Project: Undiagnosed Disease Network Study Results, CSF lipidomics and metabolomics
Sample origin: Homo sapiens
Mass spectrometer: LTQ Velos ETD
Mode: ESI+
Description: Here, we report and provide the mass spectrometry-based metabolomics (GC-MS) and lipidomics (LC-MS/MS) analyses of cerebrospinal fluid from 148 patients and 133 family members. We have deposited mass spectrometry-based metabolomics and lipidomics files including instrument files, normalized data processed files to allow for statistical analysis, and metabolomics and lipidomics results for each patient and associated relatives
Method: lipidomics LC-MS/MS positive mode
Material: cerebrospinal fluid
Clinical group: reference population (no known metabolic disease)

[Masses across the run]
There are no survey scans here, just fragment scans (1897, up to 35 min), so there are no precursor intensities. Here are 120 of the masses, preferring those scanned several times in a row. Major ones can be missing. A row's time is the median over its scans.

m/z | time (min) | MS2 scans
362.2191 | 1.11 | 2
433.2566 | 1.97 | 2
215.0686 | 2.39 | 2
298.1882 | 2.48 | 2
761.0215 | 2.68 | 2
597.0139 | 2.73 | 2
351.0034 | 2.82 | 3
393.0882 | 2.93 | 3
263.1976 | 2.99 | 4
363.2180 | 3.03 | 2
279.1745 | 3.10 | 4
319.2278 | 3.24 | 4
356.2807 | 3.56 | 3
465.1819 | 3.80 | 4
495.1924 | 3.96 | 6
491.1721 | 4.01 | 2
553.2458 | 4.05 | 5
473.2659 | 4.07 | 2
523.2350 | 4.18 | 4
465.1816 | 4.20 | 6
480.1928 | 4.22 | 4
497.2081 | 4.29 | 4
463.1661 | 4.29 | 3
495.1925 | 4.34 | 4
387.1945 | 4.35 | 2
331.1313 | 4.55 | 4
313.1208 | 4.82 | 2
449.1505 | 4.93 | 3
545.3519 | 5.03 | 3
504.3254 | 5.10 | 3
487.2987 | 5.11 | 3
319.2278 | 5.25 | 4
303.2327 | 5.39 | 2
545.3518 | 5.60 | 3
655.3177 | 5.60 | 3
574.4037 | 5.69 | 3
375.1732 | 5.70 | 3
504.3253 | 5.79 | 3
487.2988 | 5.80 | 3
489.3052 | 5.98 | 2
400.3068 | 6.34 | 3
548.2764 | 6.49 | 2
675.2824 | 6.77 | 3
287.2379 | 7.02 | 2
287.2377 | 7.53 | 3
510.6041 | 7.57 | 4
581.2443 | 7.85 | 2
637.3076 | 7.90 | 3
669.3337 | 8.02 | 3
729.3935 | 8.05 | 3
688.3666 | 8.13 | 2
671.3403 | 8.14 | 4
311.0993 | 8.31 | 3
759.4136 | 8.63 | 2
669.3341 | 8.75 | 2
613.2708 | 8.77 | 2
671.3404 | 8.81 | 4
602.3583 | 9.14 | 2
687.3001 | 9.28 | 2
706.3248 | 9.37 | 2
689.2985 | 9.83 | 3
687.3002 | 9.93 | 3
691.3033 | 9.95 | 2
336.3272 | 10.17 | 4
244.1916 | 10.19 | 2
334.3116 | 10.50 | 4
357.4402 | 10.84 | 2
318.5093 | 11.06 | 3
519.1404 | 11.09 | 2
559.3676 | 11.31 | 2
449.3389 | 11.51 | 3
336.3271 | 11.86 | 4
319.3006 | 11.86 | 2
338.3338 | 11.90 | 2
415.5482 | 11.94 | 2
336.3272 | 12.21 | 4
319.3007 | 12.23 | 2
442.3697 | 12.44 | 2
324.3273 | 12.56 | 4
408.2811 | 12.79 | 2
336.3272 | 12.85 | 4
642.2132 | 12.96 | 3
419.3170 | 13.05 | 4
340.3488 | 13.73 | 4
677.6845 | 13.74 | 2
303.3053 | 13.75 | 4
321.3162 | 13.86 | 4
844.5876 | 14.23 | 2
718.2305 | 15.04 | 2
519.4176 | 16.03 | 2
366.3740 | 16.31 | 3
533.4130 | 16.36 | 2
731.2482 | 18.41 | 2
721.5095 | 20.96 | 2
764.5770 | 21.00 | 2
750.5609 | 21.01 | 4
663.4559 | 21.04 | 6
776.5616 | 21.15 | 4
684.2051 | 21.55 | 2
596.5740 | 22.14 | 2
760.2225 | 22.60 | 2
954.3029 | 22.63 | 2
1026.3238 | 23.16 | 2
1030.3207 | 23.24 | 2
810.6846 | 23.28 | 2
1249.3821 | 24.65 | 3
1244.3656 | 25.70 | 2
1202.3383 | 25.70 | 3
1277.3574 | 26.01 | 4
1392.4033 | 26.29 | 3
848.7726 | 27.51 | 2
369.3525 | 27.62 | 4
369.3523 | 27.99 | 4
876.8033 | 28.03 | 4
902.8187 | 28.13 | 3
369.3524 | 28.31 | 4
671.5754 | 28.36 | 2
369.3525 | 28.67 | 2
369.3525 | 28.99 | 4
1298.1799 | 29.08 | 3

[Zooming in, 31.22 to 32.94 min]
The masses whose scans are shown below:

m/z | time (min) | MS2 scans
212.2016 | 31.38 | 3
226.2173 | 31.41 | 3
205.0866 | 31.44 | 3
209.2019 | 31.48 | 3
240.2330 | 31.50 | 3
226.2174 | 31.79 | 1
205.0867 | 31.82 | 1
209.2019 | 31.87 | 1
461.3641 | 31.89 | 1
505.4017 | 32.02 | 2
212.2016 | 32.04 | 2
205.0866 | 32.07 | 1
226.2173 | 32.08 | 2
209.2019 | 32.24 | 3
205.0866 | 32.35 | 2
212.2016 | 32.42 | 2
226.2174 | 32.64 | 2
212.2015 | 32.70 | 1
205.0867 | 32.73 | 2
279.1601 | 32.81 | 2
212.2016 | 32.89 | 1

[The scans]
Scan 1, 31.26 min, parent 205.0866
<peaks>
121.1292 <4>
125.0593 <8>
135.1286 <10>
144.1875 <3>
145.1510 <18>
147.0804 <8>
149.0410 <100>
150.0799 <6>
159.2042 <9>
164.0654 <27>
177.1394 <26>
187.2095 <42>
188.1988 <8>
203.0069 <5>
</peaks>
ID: Best ion formula, uncertain: C12H13O3+. A better scan would help confirm this. Much of the strong signal is not assigned to this ion.

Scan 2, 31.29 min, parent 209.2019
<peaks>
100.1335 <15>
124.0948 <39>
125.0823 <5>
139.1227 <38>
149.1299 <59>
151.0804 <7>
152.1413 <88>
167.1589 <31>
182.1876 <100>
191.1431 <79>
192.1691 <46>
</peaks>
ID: Best ion formula, uncertain: C13H25N2+. A better scan would help confirm this.

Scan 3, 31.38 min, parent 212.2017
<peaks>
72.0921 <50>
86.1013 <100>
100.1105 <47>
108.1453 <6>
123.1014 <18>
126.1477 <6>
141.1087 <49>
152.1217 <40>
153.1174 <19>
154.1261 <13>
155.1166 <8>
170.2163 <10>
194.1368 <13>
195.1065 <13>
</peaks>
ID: Best ion formula, uncertain: C13H26NO+.

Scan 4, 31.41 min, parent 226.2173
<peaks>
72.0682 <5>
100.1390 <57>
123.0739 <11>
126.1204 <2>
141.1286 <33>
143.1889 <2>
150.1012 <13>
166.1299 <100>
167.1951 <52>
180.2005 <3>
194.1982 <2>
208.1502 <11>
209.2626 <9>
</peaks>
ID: Best ion formula, uncertain: C14H28NO+. A better scan would help confirm this.

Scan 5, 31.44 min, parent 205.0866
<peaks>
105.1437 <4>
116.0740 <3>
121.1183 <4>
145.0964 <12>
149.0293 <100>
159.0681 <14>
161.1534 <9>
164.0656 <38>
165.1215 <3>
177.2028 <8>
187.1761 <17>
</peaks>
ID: Best ion formula, uncertain: C12H13O3+. A better scan would help confirm this. Much of the strong signal is not assigned to this ion.

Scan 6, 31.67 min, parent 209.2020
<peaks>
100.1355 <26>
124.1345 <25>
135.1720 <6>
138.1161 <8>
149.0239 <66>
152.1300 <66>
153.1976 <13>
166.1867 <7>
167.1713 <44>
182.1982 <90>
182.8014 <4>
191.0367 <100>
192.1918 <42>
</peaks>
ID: Best ion formula, uncertain: C13H25N2+. A better scan would help confirm this.

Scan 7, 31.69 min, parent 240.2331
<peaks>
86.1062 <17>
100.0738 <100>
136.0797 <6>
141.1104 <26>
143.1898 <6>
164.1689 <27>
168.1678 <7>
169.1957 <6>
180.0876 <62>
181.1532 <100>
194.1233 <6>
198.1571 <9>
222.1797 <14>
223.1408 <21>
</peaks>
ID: Best ion formula, uncertain: C15H30NO+. A better scan would help confirm this.

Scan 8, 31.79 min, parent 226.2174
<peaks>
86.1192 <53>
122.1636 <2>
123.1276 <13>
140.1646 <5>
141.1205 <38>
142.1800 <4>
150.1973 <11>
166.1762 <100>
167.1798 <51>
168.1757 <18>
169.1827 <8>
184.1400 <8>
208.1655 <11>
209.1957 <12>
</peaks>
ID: Small ions: 168.1757 C11H22N+, 167.1798 C12H23+.

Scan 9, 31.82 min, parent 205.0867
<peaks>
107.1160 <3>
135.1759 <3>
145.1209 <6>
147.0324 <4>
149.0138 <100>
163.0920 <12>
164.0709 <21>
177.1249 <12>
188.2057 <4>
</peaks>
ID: Best ion formula, uncertain: C12H13O3+. A better scan would help confirm this. Much of the strong signal is not assigned to this ion.

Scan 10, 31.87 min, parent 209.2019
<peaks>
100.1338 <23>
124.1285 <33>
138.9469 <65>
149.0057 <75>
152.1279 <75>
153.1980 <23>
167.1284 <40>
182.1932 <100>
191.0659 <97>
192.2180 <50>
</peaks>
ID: Best ion formula, uncertain: C13H25N2+. A better scan would help confirm this.

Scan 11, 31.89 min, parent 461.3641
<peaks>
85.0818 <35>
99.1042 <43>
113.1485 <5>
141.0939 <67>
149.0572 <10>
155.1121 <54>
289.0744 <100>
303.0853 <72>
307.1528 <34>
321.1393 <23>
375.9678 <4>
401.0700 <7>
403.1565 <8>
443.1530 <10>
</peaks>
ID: Best ion formula, uncertain: C29H49O4+. This ion alone may not settle the call. Much of the strong signal is not assigned to this ion.

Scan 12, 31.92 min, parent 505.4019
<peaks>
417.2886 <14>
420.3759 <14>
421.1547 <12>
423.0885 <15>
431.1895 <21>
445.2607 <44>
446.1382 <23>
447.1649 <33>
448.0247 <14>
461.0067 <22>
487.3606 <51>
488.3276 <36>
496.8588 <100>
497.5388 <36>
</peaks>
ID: Best ion formula, uncertain: C30H53N2O4+. A better scan would help confirm this.

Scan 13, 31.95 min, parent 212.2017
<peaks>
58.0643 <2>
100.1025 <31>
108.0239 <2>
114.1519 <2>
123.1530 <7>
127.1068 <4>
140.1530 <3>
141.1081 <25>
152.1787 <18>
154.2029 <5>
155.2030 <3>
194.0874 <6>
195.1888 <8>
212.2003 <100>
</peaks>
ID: Best ion formula, uncertain: C13H26NO+.

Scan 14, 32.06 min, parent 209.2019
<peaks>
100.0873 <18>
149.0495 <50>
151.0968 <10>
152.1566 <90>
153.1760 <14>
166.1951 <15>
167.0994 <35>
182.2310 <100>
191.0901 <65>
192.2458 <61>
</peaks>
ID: Mass differences fit HNCO to 166.1951.

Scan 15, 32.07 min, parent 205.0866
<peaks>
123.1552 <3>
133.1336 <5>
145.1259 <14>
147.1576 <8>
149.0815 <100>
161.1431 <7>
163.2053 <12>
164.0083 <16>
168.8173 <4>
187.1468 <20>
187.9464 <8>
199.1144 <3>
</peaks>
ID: Best ion formula, uncertain: C12H13O3+. A better scan would help confirm this. Much of the strong signal is not assigned to this ion.

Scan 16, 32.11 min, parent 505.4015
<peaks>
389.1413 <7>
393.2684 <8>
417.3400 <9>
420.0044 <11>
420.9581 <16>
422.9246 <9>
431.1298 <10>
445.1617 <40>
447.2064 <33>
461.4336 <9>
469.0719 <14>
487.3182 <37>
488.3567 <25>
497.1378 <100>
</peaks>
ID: Best ion formula, uncertain: C30H53N2O4+. A better scan would help confirm this.

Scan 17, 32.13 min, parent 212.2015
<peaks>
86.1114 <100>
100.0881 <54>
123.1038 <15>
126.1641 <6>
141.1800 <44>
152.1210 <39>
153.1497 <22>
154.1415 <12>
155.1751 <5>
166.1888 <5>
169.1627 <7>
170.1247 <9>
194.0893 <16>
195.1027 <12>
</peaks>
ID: Best ion formula, uncertain: C13H26NO+.

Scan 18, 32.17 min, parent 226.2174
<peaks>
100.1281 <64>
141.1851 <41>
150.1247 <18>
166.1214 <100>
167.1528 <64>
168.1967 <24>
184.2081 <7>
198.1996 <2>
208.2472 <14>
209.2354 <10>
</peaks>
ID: Best ion formula, uncertain: C14H28NO+. A better scan would help confirm this.

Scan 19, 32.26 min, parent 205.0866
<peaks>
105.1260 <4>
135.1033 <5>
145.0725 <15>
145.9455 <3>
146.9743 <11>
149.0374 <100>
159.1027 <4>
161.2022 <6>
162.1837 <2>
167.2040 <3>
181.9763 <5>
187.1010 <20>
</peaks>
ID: Best ion formula, uncertain: C12H13O3+. A better scan would help confirm this.

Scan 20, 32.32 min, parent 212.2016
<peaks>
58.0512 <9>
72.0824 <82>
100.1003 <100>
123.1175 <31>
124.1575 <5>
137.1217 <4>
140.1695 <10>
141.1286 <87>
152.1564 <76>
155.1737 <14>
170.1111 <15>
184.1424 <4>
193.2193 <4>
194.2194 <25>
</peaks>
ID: Best ion formula, uncertain: C13H26NO+.

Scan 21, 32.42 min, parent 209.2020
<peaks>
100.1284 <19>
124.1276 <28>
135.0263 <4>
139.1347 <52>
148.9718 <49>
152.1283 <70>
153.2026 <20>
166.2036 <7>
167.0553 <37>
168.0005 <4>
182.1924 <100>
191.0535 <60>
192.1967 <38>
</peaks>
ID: Best ion formula, uncertain: C13H25N2+. A better scan would help confirm this.

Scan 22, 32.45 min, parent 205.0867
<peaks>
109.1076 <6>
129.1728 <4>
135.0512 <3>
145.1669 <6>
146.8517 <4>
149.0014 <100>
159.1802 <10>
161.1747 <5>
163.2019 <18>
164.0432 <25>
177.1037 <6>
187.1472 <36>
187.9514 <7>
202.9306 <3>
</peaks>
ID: Best ion formula, uncertain: C12H13O3+. A better scan would help confirm this. Much of the strong signal is not assigned to this ion.

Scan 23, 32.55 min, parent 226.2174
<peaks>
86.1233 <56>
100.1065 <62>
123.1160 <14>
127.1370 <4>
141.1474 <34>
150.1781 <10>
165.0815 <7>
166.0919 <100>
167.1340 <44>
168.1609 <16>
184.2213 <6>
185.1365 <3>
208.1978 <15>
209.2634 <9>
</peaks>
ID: Best ion formula, uncertain: C14H28NO+. A better scan would help confirm this.

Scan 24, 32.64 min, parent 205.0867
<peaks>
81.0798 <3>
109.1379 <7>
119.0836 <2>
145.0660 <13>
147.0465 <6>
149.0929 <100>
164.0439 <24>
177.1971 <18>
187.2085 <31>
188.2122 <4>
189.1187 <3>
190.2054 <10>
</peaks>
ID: Best ion formula, uncertain: C12H13O3+. A better scan would help confirm this. Much of the strong signal is not assigned to this ion.

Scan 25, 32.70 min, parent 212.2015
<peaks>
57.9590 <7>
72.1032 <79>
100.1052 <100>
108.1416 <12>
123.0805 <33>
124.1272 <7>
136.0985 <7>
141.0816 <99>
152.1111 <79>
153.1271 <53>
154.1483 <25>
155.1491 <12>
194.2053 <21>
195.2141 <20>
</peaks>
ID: Best ion formula, uncertain: C13H26NO+.

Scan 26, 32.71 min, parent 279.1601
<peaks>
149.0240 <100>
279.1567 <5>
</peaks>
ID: Likely formula C16H22O4 ([M+H]+, ion C16H23O4+). Class: Benzene and substituted derivatives.
Peak formulas, by exact mass:
  149.0240 = C8H5O3+ (loss of C8H18O)
Possible structures for C16H22O4 [M+H]+ (probability):
  Octyl hydrogen phthalate, CCCCCCCCOC(=O)c1ccccc1C(=O)O: 28%
  Dibutyl phthalate, CCCCOC(=O)c1ccccc1C(=O)OCCCC: 7%
  Diisobutyl phthalate, CC(C)COC(=O)c1ccccc1C(=O)OCC(C)C: 7%
  none of these: 58%

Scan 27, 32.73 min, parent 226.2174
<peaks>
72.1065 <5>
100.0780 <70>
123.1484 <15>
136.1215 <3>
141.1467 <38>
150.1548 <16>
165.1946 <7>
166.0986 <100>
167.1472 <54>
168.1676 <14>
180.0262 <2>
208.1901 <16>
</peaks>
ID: Best ion formula, uncertain: C14H28NO+. A better scan would help confirm this.

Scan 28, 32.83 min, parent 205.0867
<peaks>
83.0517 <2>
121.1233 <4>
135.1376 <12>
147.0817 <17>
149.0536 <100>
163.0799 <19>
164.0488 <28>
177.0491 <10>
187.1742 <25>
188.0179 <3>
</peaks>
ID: Best ion formula, uncertain: C12H13O3+. A better scan would help confirm this. Much of the strong signal is not assigned to this ion.

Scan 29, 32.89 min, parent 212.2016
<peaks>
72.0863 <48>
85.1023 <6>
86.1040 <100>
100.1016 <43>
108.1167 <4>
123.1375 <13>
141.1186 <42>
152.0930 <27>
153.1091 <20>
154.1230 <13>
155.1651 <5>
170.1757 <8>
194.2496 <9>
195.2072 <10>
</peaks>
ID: Best ion formula, uncertain: C13H26NO+. Much of the strong signal is not assigned to this ion.

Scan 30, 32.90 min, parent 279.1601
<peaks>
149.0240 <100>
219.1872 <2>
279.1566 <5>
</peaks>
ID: Likely formula C16H22O4 ([M+H]+, ion C16H23O4+). Class: Benzene and substituted derivatives.
Peak formulas, by exact mass:
  149.0240 = C8H5O3+ (loss of C8H18O)
Possible structures for C16H22O4 [M+H]+ (probability):
  Dibutyl phthalate, CCCCOC(=O)c1ccccc1C(=O)OCCCC: 30%
  Octyl hydrogen phthalate, CCCCCCCCOC(=O)c1ccccc1C(=O)O: 7%
  Diisobutyl phthalate, CC(C)COC(=O)c1ccccc1C(=O)OCC(C)C: 7%
  none of these: 56%

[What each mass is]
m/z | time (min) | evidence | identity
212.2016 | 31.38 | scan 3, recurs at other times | tentatively C13H26NO+ (perhaps background, or a peak's tail)
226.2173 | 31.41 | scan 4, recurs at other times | tentatively C14H28NO+ (perhaps background, or a peak's tail)
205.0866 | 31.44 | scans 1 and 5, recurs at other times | tentatively C12H13O3+ (the spectrum may be mixed) (perhaps background, or a peak's tail)
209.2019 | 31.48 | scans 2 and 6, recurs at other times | tentatively C13H25N2+ (perhaps background, or a peak's tail)
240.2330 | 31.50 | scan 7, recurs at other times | tentatively C15H30NO+ (perhaps background, or a peak's tail)
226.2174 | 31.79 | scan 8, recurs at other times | not assigned (perhaps background, or a peak's tail)
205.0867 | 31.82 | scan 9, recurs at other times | tentatively C12H13O3+ (the spectrum may be mixed) (perhaps background, or a peak's tail)
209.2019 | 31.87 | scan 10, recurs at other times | tentatively C13H25N2+ (perhaps background, or a peak's tail)
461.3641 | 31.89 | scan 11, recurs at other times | tentatively C29H49O4+ (the spectrum may be mixed) (perhaps background, or a peak's tail)
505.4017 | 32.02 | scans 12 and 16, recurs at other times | tentatively C30H53N2O4+ (perhaps background, or a peak's tail)
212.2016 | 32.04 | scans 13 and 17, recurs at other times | tentatively C13H26NO+ (perhaps background, or a peak's tail)
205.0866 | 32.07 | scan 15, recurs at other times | tentatively C12H13O3+ (the spectrum may be mixed) (perhaps background, or a peak's tail)
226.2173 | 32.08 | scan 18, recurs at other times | tentatively C14H28NO+ (perhaps background, or a peak's tail)
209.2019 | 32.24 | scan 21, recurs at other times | tentatively C13H25N2+ (perhaps background, or a peak's tail)
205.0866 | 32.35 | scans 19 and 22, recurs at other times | tentatively C12H13O3+ (perhaps background, or a peak's tail)
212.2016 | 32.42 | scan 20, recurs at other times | tentatively C13H26NO+ (perhaps background, or a peak's tail)
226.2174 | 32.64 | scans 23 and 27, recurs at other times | tentatively C14H28NO+ (perhaps background, or a peak's tail)
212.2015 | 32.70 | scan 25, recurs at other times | tentatively C13H26NO+ (perhaps background, or a peak's tail)
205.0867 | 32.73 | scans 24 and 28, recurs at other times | tentatively C12H13O3+ (the spectrum may be mixed) (perhaps background, or a peak's tail)
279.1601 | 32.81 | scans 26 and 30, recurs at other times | probably C16H22O4 [M+H]+ (perhaps background, or a peak's tail)
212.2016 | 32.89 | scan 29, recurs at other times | tentatively C13H26NO+ (the spectrum may be mixed) (perhaps background, or a peak's tail)